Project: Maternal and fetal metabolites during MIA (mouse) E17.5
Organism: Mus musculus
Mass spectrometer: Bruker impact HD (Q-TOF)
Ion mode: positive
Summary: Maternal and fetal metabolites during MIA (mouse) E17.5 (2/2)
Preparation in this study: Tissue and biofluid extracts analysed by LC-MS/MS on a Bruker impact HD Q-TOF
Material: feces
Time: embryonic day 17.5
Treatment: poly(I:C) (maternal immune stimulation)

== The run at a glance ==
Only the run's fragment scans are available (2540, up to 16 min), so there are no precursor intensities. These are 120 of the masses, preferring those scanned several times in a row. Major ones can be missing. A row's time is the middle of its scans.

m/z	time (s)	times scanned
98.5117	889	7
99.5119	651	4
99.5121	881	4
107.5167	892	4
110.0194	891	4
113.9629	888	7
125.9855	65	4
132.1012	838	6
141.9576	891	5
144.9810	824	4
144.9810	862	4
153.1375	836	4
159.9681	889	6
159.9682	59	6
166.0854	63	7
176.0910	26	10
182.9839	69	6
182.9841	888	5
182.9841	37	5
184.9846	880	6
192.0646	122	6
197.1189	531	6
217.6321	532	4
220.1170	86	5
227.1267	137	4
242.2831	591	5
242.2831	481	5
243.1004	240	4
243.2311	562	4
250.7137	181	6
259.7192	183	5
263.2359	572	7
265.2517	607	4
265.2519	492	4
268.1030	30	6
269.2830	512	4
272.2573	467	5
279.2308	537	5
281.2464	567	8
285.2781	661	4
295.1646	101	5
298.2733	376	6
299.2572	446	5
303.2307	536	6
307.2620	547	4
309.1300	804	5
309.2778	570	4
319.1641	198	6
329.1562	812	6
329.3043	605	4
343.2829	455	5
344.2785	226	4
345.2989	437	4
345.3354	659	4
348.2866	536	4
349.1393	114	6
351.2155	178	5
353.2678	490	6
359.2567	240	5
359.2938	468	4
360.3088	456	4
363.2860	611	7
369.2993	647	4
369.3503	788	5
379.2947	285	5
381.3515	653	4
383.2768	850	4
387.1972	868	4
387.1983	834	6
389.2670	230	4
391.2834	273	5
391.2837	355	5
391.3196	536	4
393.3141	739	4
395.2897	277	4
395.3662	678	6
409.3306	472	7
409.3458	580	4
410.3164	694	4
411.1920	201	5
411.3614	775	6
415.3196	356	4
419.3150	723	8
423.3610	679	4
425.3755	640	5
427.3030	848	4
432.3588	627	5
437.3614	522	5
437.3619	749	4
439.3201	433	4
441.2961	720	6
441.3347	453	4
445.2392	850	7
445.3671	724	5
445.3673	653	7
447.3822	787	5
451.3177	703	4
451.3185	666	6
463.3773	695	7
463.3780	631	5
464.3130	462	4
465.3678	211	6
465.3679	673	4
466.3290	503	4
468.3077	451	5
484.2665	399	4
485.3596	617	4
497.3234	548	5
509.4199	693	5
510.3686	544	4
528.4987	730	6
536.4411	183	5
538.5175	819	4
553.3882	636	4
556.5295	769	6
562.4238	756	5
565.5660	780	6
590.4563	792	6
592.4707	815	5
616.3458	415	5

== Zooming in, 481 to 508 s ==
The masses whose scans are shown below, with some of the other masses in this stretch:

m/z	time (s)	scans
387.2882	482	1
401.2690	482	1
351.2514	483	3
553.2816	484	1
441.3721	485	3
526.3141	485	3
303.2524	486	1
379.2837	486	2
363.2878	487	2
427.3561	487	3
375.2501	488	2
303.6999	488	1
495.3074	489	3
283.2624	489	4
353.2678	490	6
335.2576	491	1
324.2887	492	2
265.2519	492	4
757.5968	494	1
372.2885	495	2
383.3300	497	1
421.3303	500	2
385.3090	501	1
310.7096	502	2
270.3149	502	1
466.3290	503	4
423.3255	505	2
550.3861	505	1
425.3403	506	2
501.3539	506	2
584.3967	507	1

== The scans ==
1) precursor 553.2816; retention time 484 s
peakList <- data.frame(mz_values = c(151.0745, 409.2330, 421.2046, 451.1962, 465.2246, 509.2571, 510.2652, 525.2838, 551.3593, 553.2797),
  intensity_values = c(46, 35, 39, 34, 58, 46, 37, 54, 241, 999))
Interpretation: Precursor loses CO to 525.2838.

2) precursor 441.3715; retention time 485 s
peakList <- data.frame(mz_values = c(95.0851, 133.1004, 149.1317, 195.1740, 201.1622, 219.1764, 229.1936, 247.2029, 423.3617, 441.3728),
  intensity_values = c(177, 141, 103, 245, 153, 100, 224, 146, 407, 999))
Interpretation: Ion formula C30H49O2+; adduct and structure open. Estimated probability 1.00. Class: Prenol lipids.
Assigned peaks: 441.3728: precursor; 423.3617: C30H47O+; 247.2029: C17H27O+; 229.1936: C17H25+; 201.1622: C15H21+; 195.1740: C13H23O+; 149.1317: C11H17+; 133.1004: C10H13+; 95.0851: C7H11+

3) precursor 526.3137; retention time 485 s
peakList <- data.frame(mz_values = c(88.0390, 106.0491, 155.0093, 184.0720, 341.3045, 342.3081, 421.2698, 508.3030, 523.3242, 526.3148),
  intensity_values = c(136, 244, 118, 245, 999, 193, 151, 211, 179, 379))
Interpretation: Lipid LPS 18:0 (C24H48NO9P, [M+H]+); chains and positions are not fixed. Estimated probability 0.95.
Assigned peaks: 526.3148: precursor; 508.3030: C24H47NO8P+; 421.2698: C21H42O6P+; 341.3045: C21H41O3+; 184.0720: C5H15NO4P+; 155.0093: C3H8O5P+; 106.0491: C3H8NO3+; 88.0390: C3H6NO2+

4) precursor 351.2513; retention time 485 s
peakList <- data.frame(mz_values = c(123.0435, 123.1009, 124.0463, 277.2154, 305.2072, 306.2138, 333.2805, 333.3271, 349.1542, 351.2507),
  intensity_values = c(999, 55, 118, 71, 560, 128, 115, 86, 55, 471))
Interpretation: Likely formula C21H34O4 ([M+H]+, ion C21H35O4+). Estimated probability 0.80.
Assigned peaks: 351.2507: precursor; 277.2154: C18H29O2+; 123.0435: C7H7O2+

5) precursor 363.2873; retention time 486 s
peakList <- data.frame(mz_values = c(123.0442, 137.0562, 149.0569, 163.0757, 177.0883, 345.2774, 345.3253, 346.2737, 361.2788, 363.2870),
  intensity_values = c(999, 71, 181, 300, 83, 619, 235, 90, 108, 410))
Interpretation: Likely formula C23H38O3 ([M+H]+, ion C23H39O3+). Estimated probability 0.82.
Possible structures for C23H38O3 [M+H]+ (probability): 0.11 2-[(Z,2R)-2-hydroxyheptadec-8-enyl]benzene-1,4-diol, CCCCCCCCC=CCCCCCC(O)Cc1cc(O)ccc1O; 0.07 Hansfordiol E, CC(O)CCCCCCC=CCCCCCCCc1cc(O)cc(O)c1; 0.05 5-[(E)-10-hydroxyheptadec-12-enyl]benzene-1,3-diol, CCCCC=CCC(O)CCCCCCCCCc1cc(O)cc(O)c1; 0.04 Hansfordiol G, CCC(O)CCCCCC=CCCCCCCCc1cc(O)cc(O)c1; 0.03 OCCCCCCCCC=CCCCCCCCc1cc(O)cc(O)c1 (in silico); 0.70 something else
Assigned peaks: 363.2870: precursor; 345.2774: C23H37O2+; 123.0442: C7H7O2+

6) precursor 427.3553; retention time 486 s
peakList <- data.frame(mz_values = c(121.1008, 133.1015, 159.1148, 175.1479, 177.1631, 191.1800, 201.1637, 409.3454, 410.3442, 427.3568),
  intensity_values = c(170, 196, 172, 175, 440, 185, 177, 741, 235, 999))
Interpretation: Ion formula C29H47O2+; adduct and structure open. Estimated probability 1.00.
Assigned peaks: 427.3568: precursor; 409.3454: C29H45O+; 201.1637: C15H21+; 177.1631: C13H21+; 175.1479: C13H19+; 159.1148: C12H15+; 133.1015: C10H13+; 121.1008: C9H13+

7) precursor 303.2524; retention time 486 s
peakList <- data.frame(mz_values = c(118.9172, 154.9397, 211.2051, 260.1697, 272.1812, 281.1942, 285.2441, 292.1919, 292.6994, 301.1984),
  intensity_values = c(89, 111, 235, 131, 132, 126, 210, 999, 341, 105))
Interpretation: Best ion formula, uncertain: C17H35O4+. Some main peaks are unassigned, so the spectrum may be mixed.

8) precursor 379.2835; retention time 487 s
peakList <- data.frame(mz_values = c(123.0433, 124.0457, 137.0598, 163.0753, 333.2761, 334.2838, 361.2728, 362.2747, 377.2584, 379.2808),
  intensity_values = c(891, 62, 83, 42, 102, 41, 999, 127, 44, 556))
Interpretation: Ion formula C23H39O4+; adduct and structure open. Estimated probability 1.00.
Assigned peaks: 379.2808: precursor; 361.2728: C23H37O3+; 333.2761: C22H37O2+; 163.0753: C10H11O2+; 137.0598: C8H9O2+; 123.0433: C7H7O2+

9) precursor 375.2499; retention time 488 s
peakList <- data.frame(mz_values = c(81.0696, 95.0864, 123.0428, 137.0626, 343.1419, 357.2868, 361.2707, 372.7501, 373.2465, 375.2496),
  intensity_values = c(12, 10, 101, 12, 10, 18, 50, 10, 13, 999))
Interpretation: Tentatively the lipid MG 18:3 (C21H36O4, [M+Na]+). Another ion of the same compound would help confirm this. Estimated probability 0.52.
Assigned peaks: 375.2496: precursor; 123.0428: C7H7O2+; 81.0696: C6H9+

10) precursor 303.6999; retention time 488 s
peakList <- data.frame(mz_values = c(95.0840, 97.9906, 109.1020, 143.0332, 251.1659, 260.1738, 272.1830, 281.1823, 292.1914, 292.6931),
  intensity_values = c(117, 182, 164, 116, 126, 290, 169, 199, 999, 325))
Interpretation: No annotation.

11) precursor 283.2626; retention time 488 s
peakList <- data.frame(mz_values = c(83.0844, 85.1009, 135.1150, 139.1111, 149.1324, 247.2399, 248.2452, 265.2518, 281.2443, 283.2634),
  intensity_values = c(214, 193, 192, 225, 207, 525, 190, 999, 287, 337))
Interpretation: Lipid FA 18:1 (C18H34O2, [M+H]+); chains and positions are not fixed. Estimated probability 0.91.
Assigned peaks: 283.2634: precursor; 265.2518: C18H33O+; 247.2399: C18H31+; 149.1324: C11H17+; 139.1111: C9H15O+; 135.1150: C10H15+; 85.1009: C6H13+; 83.0844: C6H11+

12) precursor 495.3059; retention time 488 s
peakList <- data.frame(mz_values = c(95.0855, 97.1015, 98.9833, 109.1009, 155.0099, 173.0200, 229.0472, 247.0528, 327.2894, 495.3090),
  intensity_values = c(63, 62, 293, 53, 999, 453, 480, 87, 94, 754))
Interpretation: Likely formula C24H47O8P ([M+H]+, ion C24H48O8P+). Estimated probability 0.95. Class: Glycerophospholipids.
Assigned peaks: 495.3090: precursor; 327.2894: C20H39O3+; 173.0200: C3H10O6P+; 155.0099: C3H8O5P+; 109.1009: C8H13+; 98.9833: H4O4P+; 97.1015: C7H13+; 95.0855: C7H11+

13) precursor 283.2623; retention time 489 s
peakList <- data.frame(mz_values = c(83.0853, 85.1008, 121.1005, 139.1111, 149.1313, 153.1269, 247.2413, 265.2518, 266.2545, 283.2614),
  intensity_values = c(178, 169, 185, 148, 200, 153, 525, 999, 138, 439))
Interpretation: Ion formula C18H35O2+; adduct and structure open. Estimated probability 1.00.
Assigned peaks: 283.2614: precursor; 265.2518: C18H33O+; 247.2413: C18H31+; 153.1269: C10H17O+; 149.1313: C11H17+; 139.1111: C9H15O+; 121.1005: C9H13+; 85.1008: C6H13+; 83.0853: C6H11+

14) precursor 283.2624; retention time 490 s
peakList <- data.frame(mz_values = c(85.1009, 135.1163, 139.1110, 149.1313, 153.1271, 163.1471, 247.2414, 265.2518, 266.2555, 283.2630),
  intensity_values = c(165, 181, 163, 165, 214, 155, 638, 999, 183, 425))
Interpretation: Ion formula C18H35O2+; adduct and structure open. Estimated probability 1.00.
Assigned peaks: 283.2630: precursor; 265.2518: C18H33O+; 247.2414: C18H31+; 153.1271: C10H17O+; 149.1313: C11H17+; 139.1110: C9H15O+; 135.1163: C10H15+; 85.1009: C6H13+

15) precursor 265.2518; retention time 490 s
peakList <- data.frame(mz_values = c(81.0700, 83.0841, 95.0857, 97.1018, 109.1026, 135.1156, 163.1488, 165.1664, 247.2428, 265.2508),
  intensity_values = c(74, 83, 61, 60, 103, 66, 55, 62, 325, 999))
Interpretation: Appears at about the same time as scan 11, and together they fit one molecule, C18H34O2, as [M+H]+ there and [M+H-H2O]+ here. So this ion is probably C18H33O+.

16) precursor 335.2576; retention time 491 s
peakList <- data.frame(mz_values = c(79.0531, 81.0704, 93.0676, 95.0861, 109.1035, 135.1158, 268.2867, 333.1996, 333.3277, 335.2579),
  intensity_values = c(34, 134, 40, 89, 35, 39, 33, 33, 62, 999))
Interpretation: Ion formula C21H35O3+; adduct and structure open.

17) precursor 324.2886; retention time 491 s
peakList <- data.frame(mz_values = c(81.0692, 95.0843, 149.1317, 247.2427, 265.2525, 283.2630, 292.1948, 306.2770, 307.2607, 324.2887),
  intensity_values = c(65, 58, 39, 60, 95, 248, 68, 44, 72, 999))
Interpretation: Ion formula C20H38NO2+; adduct and structure open. Estimated probability 0.99.
Assigned peaks: 324.2887: precursor; 307.2607: C20H35O2+; 306.2770: C20H36NO+; 283.2630: C18H35O2+; 265.2525: C18H33O+; 149.1317: C11H17+; 95.0843: C7H11+; 81.0692: C6H9+

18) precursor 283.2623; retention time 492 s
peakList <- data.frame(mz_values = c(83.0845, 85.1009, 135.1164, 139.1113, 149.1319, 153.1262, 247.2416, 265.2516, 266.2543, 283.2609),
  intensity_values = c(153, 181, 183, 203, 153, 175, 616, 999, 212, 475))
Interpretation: Ion formula C18H35O2+; adduct and structure open. Estimated probability 1.00.
Assigned peaks: 283.2609: precursor; 265.2516: C18H33O+; 247.2416: C18H31+; 153.1262: C10H17O+; 149.1319: C11H17+; 139.1113: C9H15O+; 135.1164: C10H15+; 85.1009: C6H13+; 83.0845: C6H11+

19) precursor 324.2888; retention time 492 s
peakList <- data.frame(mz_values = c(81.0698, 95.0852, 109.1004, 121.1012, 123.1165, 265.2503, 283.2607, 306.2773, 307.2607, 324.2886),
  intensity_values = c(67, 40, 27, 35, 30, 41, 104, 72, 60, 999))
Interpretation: Ion formula C20H38NO2+; adduct and structure open. Estimated probability 1.00.
Assigned peaks: 324.2886: precursor; 307.2607: C20H35O2+; 306.2773: C20H36NO+; 283.2607: C18H35O2+; 265.2503: C18H33O+; 123.1165: C9H15+; 121.1012: C9H13+; 109.1004: C8H13+; 95.0852: C7H11+; 81.0698: C6H9+

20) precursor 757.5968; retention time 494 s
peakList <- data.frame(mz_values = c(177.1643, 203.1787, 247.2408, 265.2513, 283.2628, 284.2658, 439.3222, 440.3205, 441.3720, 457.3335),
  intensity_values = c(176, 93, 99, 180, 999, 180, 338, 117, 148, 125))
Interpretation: Not annotated.

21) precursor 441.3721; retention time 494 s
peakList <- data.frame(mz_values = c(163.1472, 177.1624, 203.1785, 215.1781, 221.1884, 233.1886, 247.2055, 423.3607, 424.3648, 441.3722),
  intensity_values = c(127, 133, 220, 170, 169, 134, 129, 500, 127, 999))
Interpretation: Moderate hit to Soyaspongenol C, CC1(C)C=CC2(C)CCC3(C)C(=CCC4C5(C)CCC(O)C(C)(CO)C5CCC43C)C2C1; C30H48O2 as [M+H]+. The formula is firmer than the structure.
Assigned peaks: 441.3722: precursor; 423.3607: C30H47O+; 247.2055: C17H27O+; 233.1886: C16H25O+; 221.1884: C15H25O+; 215.1781: C16H23+; 203.1785: C15H23+; 177.1624: C13H21+; 163.1472: C12H19+

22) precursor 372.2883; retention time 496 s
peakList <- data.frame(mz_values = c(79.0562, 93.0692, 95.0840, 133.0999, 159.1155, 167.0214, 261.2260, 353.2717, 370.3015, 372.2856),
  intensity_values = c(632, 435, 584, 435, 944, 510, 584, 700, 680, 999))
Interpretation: Best ion formula, uncertain: C24H38NO2+. Some main peaks are unassigned, so the spectrum may be mixed.

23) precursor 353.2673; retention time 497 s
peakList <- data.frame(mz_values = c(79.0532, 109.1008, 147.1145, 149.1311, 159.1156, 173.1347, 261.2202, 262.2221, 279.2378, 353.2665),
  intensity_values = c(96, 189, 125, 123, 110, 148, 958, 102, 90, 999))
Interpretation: Appears at about the same time as scan 9, and together they fit one molecule, C21H36O4, as [M+Na]+ there and [M+H]+ here. The ion is then C21H37O4+.
Assigned peaks: 353.2665: precursor; 261.2202: C18H29O+; 159.1156: C12H15+; 149.1311: C11H17+; 109.1008: C8H13+; 79.0532: C6H7+

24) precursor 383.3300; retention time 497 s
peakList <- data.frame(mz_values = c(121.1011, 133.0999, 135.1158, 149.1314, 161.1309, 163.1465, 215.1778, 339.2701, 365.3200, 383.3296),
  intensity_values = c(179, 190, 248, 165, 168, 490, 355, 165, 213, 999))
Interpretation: Ion formula C27H43O+; adduct and structure open. Estimated probability 1.00.
Assigned peaks: 383.3296: precursor; 365.3200: C27H41+; 215.1778: C16H23+; 163.1465: C12H19+; 161.1309: C12H17+; 149.1314: C11H17+; 135.1158: C10H15+; 133.0999: C10H13+; 121.1011: C9H13+

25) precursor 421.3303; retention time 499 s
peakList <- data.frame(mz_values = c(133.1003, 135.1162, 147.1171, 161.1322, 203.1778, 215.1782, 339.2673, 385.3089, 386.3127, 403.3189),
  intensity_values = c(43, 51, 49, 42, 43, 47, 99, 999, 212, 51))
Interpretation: [M+H]+ of C26H44O4; a weak lead is CCOC(=O)CCC(C)C1CCC2C3CCC4CC(O)CCC4(C)C3CC(O)C12C or something close to it. Estimated probability 0.67.
Possible structures for C26H44O4 [M+H]+ (probability): 0.20 CCOC(=O)CCC(C)C1CCC2C3CCC4CC(O)CCC4(C)C3CC(O)C12C; 0.06 CCOC(=O)CCC(C)C1CCC2C3CC(O)C4CC(O)CCC4(C)C3CCC12C; 0.05 CCOC(=O)CCC(C)C1CCC2C3C(O)CC4CC(O)CCC4(C)C3CCC12C; 0.69 something else
Assigned peaks: 403.3189: C26H43O3+; 385.3089: C26H41O2+; 339.2673: C24H35O+; 215.1782: C16H23+; 203.1778: C15H23+; 161.1322: C12H17+; 135.1162: C10H15+; 133.1003: C10H13+

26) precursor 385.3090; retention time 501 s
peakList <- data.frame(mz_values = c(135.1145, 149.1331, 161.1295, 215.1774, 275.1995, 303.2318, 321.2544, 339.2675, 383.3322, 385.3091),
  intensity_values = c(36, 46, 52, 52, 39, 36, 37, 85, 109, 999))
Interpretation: Elutes with scan 25, and the two masses fit one molecule, C26H44O4, as [M+H]+ there and [M+H-2H2O]+ here. So this ion is probably C26H41O2+.
Assigned peaks: 385.3091: precursor; 339.2675: C24H35O+; 321.2544: C24H33+; 303.2318: C20H31O2+; 275.1995: C18H27O2+; 215.1774: C16H23+

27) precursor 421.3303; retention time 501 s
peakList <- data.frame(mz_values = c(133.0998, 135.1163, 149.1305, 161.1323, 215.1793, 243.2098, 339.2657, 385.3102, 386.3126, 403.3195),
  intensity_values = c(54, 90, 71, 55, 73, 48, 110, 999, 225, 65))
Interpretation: Likely formula C26H44O4 ([M+H]+, ion C26H45O4+). Estimated probability 0.93.
Assigned peaks: 403.3195: C26H43O3+; 385.3102: C26H41O2+; 339.2657: C24H35O+; 243.2098: C18H27+; 215.1793: C16H23+; 161.1323: C12H17+; 135.1163: C10H15+; 133.0998: C10H13+

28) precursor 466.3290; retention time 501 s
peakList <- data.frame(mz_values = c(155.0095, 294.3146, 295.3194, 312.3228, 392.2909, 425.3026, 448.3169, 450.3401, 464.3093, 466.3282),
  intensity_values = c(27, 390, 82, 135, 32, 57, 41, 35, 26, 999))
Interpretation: Likely formula C23H48NO6P ([M+H]+, ion C23H49NO6P+). Estimated probability 0.93. Class: Glycerophospholipids.
Possible structures for C23H48NO6P [M+H]+ (probability): 0.09 CCCCCCCCC=CCCCCCCCCNCCOP(=O)(O)OCC(O)CO (in silico); 0.91 something else
Assigned peaks: 466.3282: precursor; 448.3169: C23H47NO5P+; 425.3026: C21H46O6P+; 392.2909: C20H43NO4P+; 312.3228: C20H42NO+; 294.3146: C20H40N+; 155.0095: C3H8O5P+

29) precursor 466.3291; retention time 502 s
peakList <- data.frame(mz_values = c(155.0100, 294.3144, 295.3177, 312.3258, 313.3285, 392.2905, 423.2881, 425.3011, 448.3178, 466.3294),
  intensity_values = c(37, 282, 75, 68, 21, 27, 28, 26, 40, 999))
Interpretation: Likely formula C23H48NO6P ([M+H]+, ion C23H49NO6P+). Estimated probability 0.97.
Possible structures for C23H48NO6P [M+H]+ (probability): 0.09 CCCCCCCCC=CCCCCCCCCNCCOP(=O)(O)OCC(O)CO (in silico); 0.91 something else
Assigned peaks: 466.3294: precursor; 448.3178: C23H47NO5P+; 425.3011: C21H46O6P+; 392.2905: C20H43NO4P+; 312.3258: C20H42NO+; 294.3144: C20H40N+; 155.0100: C3H8O5P+

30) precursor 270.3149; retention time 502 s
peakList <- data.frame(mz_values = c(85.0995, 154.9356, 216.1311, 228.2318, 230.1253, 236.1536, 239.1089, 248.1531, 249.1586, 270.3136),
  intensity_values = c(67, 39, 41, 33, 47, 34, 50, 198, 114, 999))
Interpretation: Best ion formula, uncertain: C18H40N+.

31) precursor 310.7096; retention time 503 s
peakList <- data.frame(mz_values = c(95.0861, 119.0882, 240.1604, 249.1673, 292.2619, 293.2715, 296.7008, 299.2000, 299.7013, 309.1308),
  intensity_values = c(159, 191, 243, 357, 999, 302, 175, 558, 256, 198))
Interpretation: By mass alone: 95.0861 C7H11+.

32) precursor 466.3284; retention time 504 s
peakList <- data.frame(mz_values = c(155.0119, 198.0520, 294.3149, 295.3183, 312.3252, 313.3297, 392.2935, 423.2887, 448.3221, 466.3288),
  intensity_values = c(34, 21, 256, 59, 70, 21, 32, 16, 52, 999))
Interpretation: Likely formula C23H48NO6P ([M+H]+, ion C23H49NO6P+). Estimated probability 0.97.
Possible structures for C23H48NO6P [M+H]+ (probability): 0.09 CCCCCCCCC=CCCCCCCCCNCCOP(=O)(O)OCC(O)CO (in silico); 0.91 something else
Assigned peaks: 466.3288: precursor; 312.3252: C20H42NO+; 294.3149: C20H40N+; 198.0520: C5H13NO5P+

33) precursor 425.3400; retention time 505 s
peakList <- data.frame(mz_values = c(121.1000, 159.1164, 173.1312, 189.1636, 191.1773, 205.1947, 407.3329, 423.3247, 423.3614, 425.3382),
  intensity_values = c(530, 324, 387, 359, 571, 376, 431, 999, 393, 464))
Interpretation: Best ion formula, uncertain: C29H45O2+. Estimated probability 0.77.
Assigned peaks: 425.3382: precursor; 205.1947: C15H25+; 191.1773: C14H23+; 189.1636: C14H21+; 173.1312: C13H17+; 159.1164: C12H15+; 121.1000: C9H13+

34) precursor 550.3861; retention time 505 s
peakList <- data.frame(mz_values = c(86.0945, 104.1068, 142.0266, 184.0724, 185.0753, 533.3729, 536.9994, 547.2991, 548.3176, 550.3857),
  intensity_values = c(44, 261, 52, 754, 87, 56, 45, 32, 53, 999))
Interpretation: Level 3: LPC 20:1 | C28H56NO7P | [M+H]+. The chain is known only by its carbons and double bonds.
Assigned peaks: 550.3857: precursor; 184.0724: C5H15NO4P+; 142.0266: C2H9NO4P+; 104.1068: C5H14NO+

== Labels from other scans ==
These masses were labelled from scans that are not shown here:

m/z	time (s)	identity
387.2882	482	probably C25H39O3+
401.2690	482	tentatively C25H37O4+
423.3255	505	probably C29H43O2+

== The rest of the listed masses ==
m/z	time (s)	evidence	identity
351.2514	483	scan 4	probably C21H34O4 [M+H]+
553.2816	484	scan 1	not assigned
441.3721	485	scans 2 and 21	tentatively Soyaspongenol C or an isomer, C30H48O2 [M+H]+
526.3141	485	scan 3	LPS 18:0, C24H48NO9P [M+H]+
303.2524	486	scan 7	tentatively C17H35O4+ (the spectrum may be mixed)
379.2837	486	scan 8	C23H39O4+
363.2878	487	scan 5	probably C23H38O3 [M+H]+
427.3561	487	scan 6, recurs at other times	C29H47O2+ (perhaps background, or a peak's tail)
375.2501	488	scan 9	tentatively MG 18:3, C21H36O4 [M+Na]+
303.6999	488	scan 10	not assigned
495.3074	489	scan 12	probably C24H47O8P [M+H]+
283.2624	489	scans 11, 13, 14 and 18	FA 18:1, C18H34O2 [M+H]+
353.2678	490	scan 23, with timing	probably [M+H]+ of the molecule that gives 375.2501 (tentatively MG 18:3)
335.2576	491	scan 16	probably C21H35O3+
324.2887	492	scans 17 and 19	C20H38NO2+
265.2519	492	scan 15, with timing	probably [M+H-H2O]+ of the molecule that gives 283.2624 (FA 18:1)
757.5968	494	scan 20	not assigned
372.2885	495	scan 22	tentatively C24H38NO2+ (the spectrum may be mixed)
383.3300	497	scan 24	C27H43O+
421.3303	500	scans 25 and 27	tentatively CCOC(=O)CCC(C)C1CCC2C3CCC4CC(O)CCC4(C)C3CC(O)C12C or an isomer, C26H44O4 [M+H]+
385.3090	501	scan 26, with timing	probably [M+H-2H2O]+ of the molecule that gives 421.3303 (C26H44O4)
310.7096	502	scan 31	not assigned
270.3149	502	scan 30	tentatively C18H40N+
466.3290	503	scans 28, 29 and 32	probably C23H48NO6P [M+H]+
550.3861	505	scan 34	LPC 20:1, C28H56NO7P [M+H]+
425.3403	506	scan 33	tentatively C29H45O2+
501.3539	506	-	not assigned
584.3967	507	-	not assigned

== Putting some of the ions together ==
- At 488 s, 2 masses probably come from one molecule, tentatively MG 18:3 (C21H36O4): 375.2501 [M+Na]+ and 353.2678 [M+H]+.
- At 489 s, 2 masses probably come from one molecule, FA 18:1 (C18H34O2): 283.2624 [M+H]+ and 265.2519 [M+H-H2O]+.
- At 500 s, 2 masses probably come from one molecule, tentatively CCOC(=O)CCC(C)C1CCC2C3CCC4CC(O)CCC4(C)C3CC(O)C12C or an isomer (C26H44O4): 421.3303 [M+H]+ and 385.3090 [M+H-2H2O]+.